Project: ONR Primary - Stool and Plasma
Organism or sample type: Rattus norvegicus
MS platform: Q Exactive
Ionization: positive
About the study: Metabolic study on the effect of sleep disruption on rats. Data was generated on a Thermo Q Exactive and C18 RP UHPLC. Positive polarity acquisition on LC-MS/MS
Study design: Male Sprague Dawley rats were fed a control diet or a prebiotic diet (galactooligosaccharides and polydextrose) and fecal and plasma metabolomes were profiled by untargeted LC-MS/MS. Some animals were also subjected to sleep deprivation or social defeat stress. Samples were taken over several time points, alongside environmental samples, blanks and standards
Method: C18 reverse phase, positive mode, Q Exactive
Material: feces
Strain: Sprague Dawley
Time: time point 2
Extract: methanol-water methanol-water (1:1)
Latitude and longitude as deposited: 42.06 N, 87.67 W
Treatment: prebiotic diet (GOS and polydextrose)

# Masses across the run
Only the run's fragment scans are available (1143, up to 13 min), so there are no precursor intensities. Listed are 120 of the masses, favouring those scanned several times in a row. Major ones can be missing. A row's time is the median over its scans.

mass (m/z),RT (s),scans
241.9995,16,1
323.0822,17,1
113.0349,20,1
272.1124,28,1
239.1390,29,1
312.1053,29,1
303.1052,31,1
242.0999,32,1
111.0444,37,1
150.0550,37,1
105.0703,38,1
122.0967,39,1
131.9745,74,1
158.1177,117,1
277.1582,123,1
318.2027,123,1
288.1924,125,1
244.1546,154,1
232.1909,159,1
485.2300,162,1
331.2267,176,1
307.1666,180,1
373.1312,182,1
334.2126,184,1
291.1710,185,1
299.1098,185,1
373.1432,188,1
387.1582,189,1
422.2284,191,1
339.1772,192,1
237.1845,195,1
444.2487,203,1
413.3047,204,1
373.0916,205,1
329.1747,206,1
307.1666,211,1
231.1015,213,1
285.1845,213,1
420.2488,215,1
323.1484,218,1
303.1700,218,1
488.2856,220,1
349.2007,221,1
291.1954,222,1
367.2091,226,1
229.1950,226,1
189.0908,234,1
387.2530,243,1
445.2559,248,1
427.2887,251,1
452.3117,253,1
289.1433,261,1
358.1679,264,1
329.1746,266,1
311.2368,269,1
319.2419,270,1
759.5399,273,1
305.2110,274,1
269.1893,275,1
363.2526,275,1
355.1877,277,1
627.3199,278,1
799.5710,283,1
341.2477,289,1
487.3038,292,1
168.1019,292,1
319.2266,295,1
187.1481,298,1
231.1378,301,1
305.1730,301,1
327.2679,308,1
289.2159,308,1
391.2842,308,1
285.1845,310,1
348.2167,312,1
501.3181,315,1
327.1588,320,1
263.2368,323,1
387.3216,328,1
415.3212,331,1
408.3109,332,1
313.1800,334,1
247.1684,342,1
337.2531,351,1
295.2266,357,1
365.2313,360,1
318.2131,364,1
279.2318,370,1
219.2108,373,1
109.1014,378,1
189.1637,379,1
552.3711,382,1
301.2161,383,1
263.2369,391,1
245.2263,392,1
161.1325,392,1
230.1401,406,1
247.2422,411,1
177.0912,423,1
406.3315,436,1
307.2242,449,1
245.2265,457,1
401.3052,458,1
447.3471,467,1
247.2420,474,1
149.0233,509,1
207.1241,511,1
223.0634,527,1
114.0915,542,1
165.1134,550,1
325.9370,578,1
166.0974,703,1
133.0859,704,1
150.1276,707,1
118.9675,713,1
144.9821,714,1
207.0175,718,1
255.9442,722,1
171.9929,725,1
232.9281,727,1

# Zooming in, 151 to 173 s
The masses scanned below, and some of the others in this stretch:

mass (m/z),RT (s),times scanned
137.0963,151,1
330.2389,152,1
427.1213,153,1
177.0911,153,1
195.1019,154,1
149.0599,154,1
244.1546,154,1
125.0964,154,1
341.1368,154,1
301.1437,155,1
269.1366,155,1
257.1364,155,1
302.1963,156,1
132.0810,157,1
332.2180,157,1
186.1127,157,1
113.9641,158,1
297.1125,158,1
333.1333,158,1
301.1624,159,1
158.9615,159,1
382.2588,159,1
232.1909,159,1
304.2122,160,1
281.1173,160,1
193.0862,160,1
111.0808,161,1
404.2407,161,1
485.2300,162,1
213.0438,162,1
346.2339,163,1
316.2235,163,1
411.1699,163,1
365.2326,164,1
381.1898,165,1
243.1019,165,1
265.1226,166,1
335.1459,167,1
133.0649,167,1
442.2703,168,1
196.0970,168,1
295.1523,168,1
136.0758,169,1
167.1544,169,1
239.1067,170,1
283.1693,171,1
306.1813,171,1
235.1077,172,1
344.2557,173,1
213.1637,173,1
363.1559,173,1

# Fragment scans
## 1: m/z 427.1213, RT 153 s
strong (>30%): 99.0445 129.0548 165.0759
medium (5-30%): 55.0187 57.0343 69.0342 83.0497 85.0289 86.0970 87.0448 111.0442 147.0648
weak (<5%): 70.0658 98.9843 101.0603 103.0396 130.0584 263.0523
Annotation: Low-mass fragments fit 165.0759 C6H13O5+, 129.0548 C6H9O3+, 111.0442 C6H7O2+, 99.0445 C5H7O2+, 86.0970 C5H12N+, 85.0289 C4H5O2+, 83.0497 C5H7O+. Ranked ion formulas (unconfirmed): C12H28O14P+, score 0.47; C17H24NaO11+, score 0.33; C23H23O6S+, score 0.10. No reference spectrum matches.

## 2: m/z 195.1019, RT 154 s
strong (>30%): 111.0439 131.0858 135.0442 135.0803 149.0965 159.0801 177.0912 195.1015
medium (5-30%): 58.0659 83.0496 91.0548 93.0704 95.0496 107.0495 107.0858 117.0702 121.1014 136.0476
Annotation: Likely formula C11H14O3 ([M+H]+, ion C11H15O3+).
Fragment ions:
83.0496: C5H7O+
91.0548: C7H7+
93.0704: C7H9+
95.0496: C6H7O+
107.0495: C7H7O+ (C4H8O2 lost)
107.0858: C8H11+ (C3H4O3 lost)
111.0439: C6H7O2+ (C5H8O lost)
117.0702: C9H9+ (C2H6O3 lost)
121.1014: C9H13+ (C2H2O3 lost)
131.0858: C10H11+ (CH2O2 + H2O lost)
135.0442: C8H7O2+ (C3H8O lost)
135.0803: C9H11O+ (C2H4O2 lost)
149.0965: C10H13O+ (CH2O2 lost)
159.0801: C11H11O+ (2 H2O lost)
177.0912: C11H13O2+ (H2O lost)
195.1015: C11H15O3+ precursor

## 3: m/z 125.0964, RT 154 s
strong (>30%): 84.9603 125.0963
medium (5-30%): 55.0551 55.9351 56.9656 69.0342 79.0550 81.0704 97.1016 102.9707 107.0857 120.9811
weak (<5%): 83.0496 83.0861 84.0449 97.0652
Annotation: Likely formula C8H12O ([M+H]+, ion C8H13O+). Much of the strong signal is not assigned to this ion.

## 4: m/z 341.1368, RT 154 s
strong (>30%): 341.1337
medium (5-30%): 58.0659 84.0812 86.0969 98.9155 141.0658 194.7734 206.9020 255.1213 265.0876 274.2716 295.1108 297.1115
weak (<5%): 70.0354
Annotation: Low-mass fragments fit 141.0658 C6H9N2O2+, 86.0969 C5H12N+, 84.0812 C5H10N+. Often a marker: 86.0969 (leucine or isoleucine immonium), 84.0812 (lysine or pipecolate immonium); isomers are possible. No formula scored well. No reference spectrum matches.

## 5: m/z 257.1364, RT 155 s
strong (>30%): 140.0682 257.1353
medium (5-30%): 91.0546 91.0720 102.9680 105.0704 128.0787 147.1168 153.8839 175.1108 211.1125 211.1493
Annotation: Best ion formula, uncertain: C16H18NO2+. What was isolated is the M+1 isotope of that ion.

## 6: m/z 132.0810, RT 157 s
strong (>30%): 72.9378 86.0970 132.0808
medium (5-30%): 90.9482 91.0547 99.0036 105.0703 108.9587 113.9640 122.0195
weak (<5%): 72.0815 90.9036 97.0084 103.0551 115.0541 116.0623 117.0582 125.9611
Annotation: Best ion formula, uncertain: C9H10N+. Much of the strong signal is not assigned to this ion.

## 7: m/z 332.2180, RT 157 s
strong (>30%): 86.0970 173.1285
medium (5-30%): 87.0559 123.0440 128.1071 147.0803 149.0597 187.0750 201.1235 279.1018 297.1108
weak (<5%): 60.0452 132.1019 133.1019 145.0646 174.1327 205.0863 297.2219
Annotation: Tentatively Ser-Ile-Ile, CCC(C)C(NC(=O)C(NC(=O)C(N)CO)C(C)CC)C(=O)O or a related isomer (C15H29N3O5, [M+H]+). Class: Carboxylic acids and derivatives.
Ranked candidates for C15H29N3O5 [M+H]+:
Ser-Ile-Ile, CCC(C)C(NC(=O)C(NC(=O)C(N)CO)C(C)CC)C(=O)O 0.09
Ser-Leu-Leu, CC(C)CC(NC(=O)C(CC(C)C)NC(=O)C(N)CO)C(=O)O 0.04
Ser-Ile-Leu, CCC(C)C(NC(=O)C(N)CO)C(=O)NC(CC(C)C)C(=O)O 0.03
something else 0.84
Fragment ions:
86.0970: C5H12N+
87.0559: C3H7N2O+
123.0440: C7H7O2+
128.1071: C7H14NO+
145.0646: C10H9O+
147.0803: C10H11O+
149.0597: C9H9O2+
173.1285: C8H17N2O2+
201.1235: C9H17N2O3+

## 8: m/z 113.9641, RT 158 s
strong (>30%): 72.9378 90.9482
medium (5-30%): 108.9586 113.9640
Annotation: Probably not a sample metabolite as such: iron adduct ion, FeC2H4NO+.

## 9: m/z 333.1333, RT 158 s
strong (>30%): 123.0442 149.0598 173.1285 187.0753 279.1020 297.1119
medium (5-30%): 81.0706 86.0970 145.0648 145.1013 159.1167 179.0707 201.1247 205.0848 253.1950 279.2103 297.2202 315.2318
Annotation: Mass differences fit 2 H2O to 297.1119, 3 H2O to 279.1020, C6H10O4 to 187.0753. Low-mass fragments fit 173.1285 C8H17N2O2+, 159.1167 C12H15+, 145.1013 C11H13+, 123.0442 C7H7O2+, 86.0970 C5H12N+. Often a marker: 86.0970 (leucine or isoleucine immonium); isomers are possible. No formula scored well. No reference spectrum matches.

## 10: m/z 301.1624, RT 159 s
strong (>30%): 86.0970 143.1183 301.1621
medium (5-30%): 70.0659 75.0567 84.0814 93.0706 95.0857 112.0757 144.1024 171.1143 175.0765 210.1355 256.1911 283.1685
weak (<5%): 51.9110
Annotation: Low-mass fragments fit 144.1024 C7H14NO2+, 143.1183 C7H15N2O+, 112.0757 C6H10NO+, 95.0857 C7H11+, 86.0970 C5H12N+. Often a marker: 86.0970 (leucine or isoleucine immonium); isomers are possible. No formula scored well. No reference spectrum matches.

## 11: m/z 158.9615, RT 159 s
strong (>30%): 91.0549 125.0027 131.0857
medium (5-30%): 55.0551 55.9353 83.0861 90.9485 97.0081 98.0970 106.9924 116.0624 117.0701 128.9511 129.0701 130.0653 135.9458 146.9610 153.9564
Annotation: Likely salt cluster ion.

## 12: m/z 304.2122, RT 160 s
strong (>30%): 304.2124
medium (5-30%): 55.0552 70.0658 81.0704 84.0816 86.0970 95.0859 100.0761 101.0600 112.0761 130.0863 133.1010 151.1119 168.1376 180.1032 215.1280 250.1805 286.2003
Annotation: Likely formula C15H29NO5 ([M+H]+, ion C15H30NO5+).
Fragment ions:
55.0552: C4H7+
70.0658: C4H8N+
81.0704: C6H9+
84.0816: C5H10N+
86.0970: C5H12N+
95.0859: C7H11+
100.0761: C5H10NO+
101.0600: C5H9O2+
112.0761: C6H10NO+
130.0863: C6H12NO2+
133.1010: C10H13+
151.1119: C10H15O+
168.1376: C10H18NO+
215.1280: C11H19O4+ (C4H11NO lost)
250.1805: C15H24NO2+ (3 H2O lost)
304.2124: C15H30NO5+ precursor

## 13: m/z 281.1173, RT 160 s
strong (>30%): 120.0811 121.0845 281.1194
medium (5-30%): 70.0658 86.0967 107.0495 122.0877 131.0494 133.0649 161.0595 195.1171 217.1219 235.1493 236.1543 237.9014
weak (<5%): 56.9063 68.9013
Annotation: Low-mass fragments fit 120.0811 C8H10N+, 107.0495 C7H7O+, 86.0967 C5H12N+. Often a marker: 120.0811 (phenylalanine immonium); isomers are possible. No formula scored well. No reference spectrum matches.

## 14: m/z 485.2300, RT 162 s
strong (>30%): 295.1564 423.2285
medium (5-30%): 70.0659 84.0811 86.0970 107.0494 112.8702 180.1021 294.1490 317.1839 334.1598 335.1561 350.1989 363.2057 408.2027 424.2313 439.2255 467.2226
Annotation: Low-mass fragments fit 107.0494 C7H7O+, 86.0970 C5H12N+, 84.0811 C5H10N+. No formula scored well. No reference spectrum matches.

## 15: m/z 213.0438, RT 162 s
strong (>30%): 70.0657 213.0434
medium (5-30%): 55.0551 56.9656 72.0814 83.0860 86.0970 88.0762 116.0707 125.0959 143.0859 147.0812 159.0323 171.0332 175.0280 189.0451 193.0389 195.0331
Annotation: Mass differences fit H2O to 195.0331, HF to 193.0389, C2H2O to 171.0332. No formula scored well. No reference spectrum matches.

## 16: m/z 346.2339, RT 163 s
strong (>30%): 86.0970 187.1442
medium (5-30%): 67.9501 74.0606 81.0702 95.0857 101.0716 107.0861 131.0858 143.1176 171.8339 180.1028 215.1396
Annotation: Tentatively Thr-Ile-Leu, CCC(C)C(NC(=O)C(N)C(C)O)C(=O)NC(CC(C)C)C(=O)O or a related isomer (C16H31N3O5, [M+H]+). Class: Polypeptides.
Ranked candidates for C16H31N3O5 [M+H]+:
Thr-Ile-Leu, CCC(C)C(NC(=O)C(N)C(C)O)C(=O)NC(CC(C)C)C(=O)O 0.08
Thr-Ile-Ile, CCC(C)C(NC(=O)C(NC(=O)C(N)C(C)O)C(C)CC)C(=O)O 0.05
Thr-Leu-Leu, CC(C)CC(NC(=O)C(CC(C)C)NC(=O)C(N)C(C)O)C(=O)O 0.05
Thr-Leu-Ile, CCC(C)C(NC(=O)C(CC(C)C)NC(=O)C(N)C(C)O)C(=O)O 0.04
something else 0.78
Fragment ions:
74.0606: C3H8NO+
81.0702: C6H9+
86.0970: C5H12N+
95.0857: C7H11+
101.0716: C4H9N2O+
107.0861: C8H11+
131.0858: C10H11+
143.1176: C7H15N2O+
180.1028: C10H14NO2+
187.1442: C9H19N2O2+
215.1396: C10H19N2O3+

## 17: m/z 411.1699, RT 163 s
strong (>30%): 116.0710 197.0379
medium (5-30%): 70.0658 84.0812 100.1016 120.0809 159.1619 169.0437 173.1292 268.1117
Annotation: Likely formula C18H26N4O5S ([M+H]+, ion C18H27N4O5S+). Class: Polypeptides. A better scan would help confirm this.
Fragment ions:
70.0658: C4H8N+
84.0812: C5H10N+
116.0710: C5H10NO2+
120.0809: C8H10N+
169.0437: C7H9N2OS+
173.1292: C8H17N2O2+
268.1117: C12H18N3O2S+

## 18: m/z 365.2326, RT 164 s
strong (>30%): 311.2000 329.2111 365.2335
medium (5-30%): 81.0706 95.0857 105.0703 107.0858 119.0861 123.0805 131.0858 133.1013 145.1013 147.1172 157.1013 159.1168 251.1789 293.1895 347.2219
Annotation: Likely formula C21H32O5 ([M+H]+, ion C21H33O5+).
Ranked candidates for C21H32O5 [M+H]+:
18-Hydroxy-11-dehydrotetrahydrocorticosterone, CC12CCC(O)CC1CCC1C2C(=O)CC2(CO)C(C(=O)CO)CCC12 0.14
Tetrahydrocortisone, CC12CCC(O)CC1CCC1C2C(=O)CC2(C)C1CCC2(O)C(=O)CO 0.08
Tetrahydroaldosterone, CC12CCC(O)CC1CCC1C2C2CC3(C(O)O2)C(C(=O)CO)CCC13 0.04
something else 0.74
Fragment ions:
81.0706: C6H9+
95.0857: C7H11+
105.0703: C8H9+
107.0858: C8H11+
119.0861: C9H11+
123.0805: C8H11O+
131.0858: C10H11+
133.1013: C10H13+
145.1013: C11H13+
147.1172: C11H15+
157.1013: C12H13+
159.1168: C12H15+
251.1789: C19H23+
293.1895: C21H25O+
311.2000: C21H27O2+ (3 H2O lost)
329.2111: C21H29O3+ (2 H2O lost)
347.2219: C21H31O4+ (H2O lost)
365.2335: C21H33O5+ precursor

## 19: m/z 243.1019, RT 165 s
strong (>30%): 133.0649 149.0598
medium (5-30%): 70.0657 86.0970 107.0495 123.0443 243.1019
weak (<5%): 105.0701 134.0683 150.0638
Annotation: [M+H]+ of C15H14O3, probably Equol, Oc1ccc(C2COc3cc(O)ccc3C2)cc1. Class: Isoflavonoids.
Ranked candidates for C15H14O3 [M+H]+:
Equol, Oc1ccc(C2COc3cc(O)ccc3C2)cc1 0.80
7,4'-Dihydroxyflavan, Oc1ccc(C2CCc3ccc(O)cc3O2)cc1 0.04
something else 0.16
Fragment ions:
105.0701: C8H9+
107.0495: C7H7O+ hydroxybenzyl
123.0443: C7H7O2+
133.0649: C9H9O+
149.0598: C9H9O2+ (*C1COc2cc(O)ccc2C1)
243.1019: C15H15O3+ precursor

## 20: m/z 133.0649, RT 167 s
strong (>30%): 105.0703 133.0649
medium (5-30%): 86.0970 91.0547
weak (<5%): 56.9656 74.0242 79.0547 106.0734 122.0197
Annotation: Mass differences fit CO to 105.0703, C2H2O to 91.0547. Low-mass fragments fit 105.0703 C8H9+, 91.0547 C7H7+, 86.0970 C5H12N+, 79.0547 C6H7+. Often a marker: 91.0547 (benzyl or tropylium), 86.0970 (leucine or isoleucine immonium); isomers are possible. No formula scored well. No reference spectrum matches.

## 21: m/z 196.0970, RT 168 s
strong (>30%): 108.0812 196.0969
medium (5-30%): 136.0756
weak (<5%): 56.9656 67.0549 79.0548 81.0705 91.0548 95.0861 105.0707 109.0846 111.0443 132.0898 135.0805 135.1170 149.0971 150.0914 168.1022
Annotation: Likely formula C10H13NO3 ([M+H]+, ion C10H14NO3+).
Ranked candidates for C10H13NO3 [M+H]+:
3-(5-formyl-2,4-dimethyl-1H-pyrrol-3-yl)propanoic acid, Cc1[nH]c(C=O)c(C)c1CCC(=O)O 0.47
3-(2-formyl-4,5-dimethyl-1H-pyrrol-3-yl)propanoic acid, Cc1[nH]c(C=O)c(CCC(=O)O)c1C 0.04
3-(4-ethyl-5-formyl-1H-pyrrol-3-yl)propanoic acid, CCc1c(CCC(=O)O)c[nH]c1C=O 0.03
3-(3-formyl-2,4-dimethylpyrrol-1-yl)propanoic acid, Cc1cn(CCC(=O)O)c(C)c1C=O 0.03
something else 0.43
Fragment ions:
81.0705: C6H9+
91.0548: C7H7+
95.0861: C7H11+
108.0812: C7H10N+ (C3H4O3 lost)
111.0443: C6H7O2+ (C4H7NO lost)
136.0756: C8H10NO+ (C2H4O2 lost)
150.0914: C9H12NO+ (CH2O2 lost)
168.1022: C9H14NO2+ (CO lost)
196.0969: C10H14NO3+ precursor

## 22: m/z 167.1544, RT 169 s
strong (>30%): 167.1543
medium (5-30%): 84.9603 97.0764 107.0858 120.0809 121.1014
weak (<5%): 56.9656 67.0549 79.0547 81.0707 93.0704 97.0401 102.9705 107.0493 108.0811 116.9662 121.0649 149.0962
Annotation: Best ion formula, uncertain: C10H19N2+.
Fragment ions:
67.0549: C5H7+
79.0547: C6H7+ (C4H12N2 lost)
81.0707: C6H9+ (C4H10N2 lost)
93.0704: C7H9+ (C3H10N2 lost)
97.0764: C5H9N2+ (C5H10 lost)
107.0858: C8H11+ (C2H8N2 lost)
108.0811: C7H10N+ (C3H9N lost)
121.1014: C9H13+ (CH6N2 lost)
167.1543: C10H19N2+ precursor

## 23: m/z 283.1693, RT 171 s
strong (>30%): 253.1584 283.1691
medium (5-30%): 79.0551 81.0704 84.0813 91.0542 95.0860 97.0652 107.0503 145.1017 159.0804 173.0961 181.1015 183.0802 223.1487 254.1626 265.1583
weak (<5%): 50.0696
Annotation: The ion is C19H23O2+.
Fragment ions:
79.0551: C6H7+
81.0704: C6H9+
91.0542: C7H7+
95.0860: C7H11+
97.0652: C6H9O+
107.0503: C7H7O+
145.1017: C11H13+
159.0804: C11H11O+
173.0961: C12H13O+
181.1015: C14H13+
183.0802: C13H11O+
223.1487: C17H19+ (C2H4O2 lost)
253.1584: C18H21O+ (CH2O lost)
265.1583: C19H21O+ (H2O lost)
283.1691: C19H23O2+ precursor

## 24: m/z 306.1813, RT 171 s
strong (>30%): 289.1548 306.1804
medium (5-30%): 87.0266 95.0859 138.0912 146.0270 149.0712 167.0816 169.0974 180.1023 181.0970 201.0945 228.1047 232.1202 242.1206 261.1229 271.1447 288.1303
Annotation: Best ion formula, uncertain: C16H24N3O3+. A better scan would help confirm this.
Fragment ions:
95.0859: C7H11+
138.0912: C8H12NO+
149.0712: C8H9N2O+
167.0816: C8H11N2O2+
169.0974: C8H13N2O2+
180.1023: C10H14NO2+
181.0970: C9H13N2O2+
232.1202: C13H16N2O2+•
261.1229: C14H17N2O3+ (C2H7N lost)
271.1447: C16H19N2O2+ (H2O + NH3 lost)
289.1548: C16H21N2O3+ (NH3 lost)
306.1804: C16H24N3O3+ precursor

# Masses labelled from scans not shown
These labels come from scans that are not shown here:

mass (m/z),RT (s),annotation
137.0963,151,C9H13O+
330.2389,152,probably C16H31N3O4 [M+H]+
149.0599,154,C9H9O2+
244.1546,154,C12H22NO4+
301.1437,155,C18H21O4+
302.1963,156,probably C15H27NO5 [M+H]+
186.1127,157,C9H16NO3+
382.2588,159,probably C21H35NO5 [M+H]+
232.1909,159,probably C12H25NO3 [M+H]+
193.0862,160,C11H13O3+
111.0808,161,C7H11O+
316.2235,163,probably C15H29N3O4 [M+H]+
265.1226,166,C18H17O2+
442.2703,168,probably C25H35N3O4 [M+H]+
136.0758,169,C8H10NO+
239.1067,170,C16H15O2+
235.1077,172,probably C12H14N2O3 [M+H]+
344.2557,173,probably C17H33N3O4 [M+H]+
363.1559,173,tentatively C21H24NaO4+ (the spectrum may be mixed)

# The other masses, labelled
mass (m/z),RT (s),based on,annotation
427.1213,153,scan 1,unlabelled
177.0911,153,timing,probably [M+H-H2O]+ of the molecule that gives 195.1019 (C11H14O3)
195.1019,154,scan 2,probably C11H14O3 [M+H]+
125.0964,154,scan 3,probably C8H12O [M+H]+ (the spectrum may be mixed)
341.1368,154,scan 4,unlabelled
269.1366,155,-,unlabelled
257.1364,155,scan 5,perhaps an isotope peak of C16H18NO2+
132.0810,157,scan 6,tentatively C9H10N+ (the spectrum may be mixed)
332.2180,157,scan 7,"tentatively Ser-Ile-Ile or an isomer, C15H29N3O5 [M+H]+"
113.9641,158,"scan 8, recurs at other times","probably an iron adduct ion (perhaps background, or a peak's tail)"
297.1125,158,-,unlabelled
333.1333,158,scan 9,unlabelled
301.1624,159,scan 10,unlabelled
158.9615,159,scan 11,probably a salt cluster ion
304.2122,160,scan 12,probably C15H29NO5 [M+H]+
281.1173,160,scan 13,unlabelled
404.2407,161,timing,probably [M+Na]+ of the molecule that gives 382.2588 (C21H35NO5)
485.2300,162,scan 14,unlabelled
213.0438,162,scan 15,unlabelled
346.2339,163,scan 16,"tentatively Thr-Ile-Leu or an isomer, C16H31N3O5 [M+H]+"
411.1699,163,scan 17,probably C18H26N4O5S [M+H]+
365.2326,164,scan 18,probably C21H32O5 [M+H]+
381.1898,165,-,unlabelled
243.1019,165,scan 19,"likely Equol, C15H14O3 [M+H]+"
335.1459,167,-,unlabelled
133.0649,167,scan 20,unlabelled
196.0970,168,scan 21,probably C10H13NO3 [M+H]+
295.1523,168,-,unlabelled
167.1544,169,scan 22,tentatively C10H19N2+
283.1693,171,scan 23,C19H23O2+
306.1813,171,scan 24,tentatively C16H24N3O3+
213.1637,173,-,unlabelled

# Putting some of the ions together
- At 154 s, 2 masses probably come from one molecule, C11H14O3: 195.1019 [M+H]+ and 177.0911 [M+H-H2O]+.
- At 159 s, 2 masses probably come from one molecule, C21H35NO5: 382.2588 [M+H]+ and 404.2407 [M+Na]+.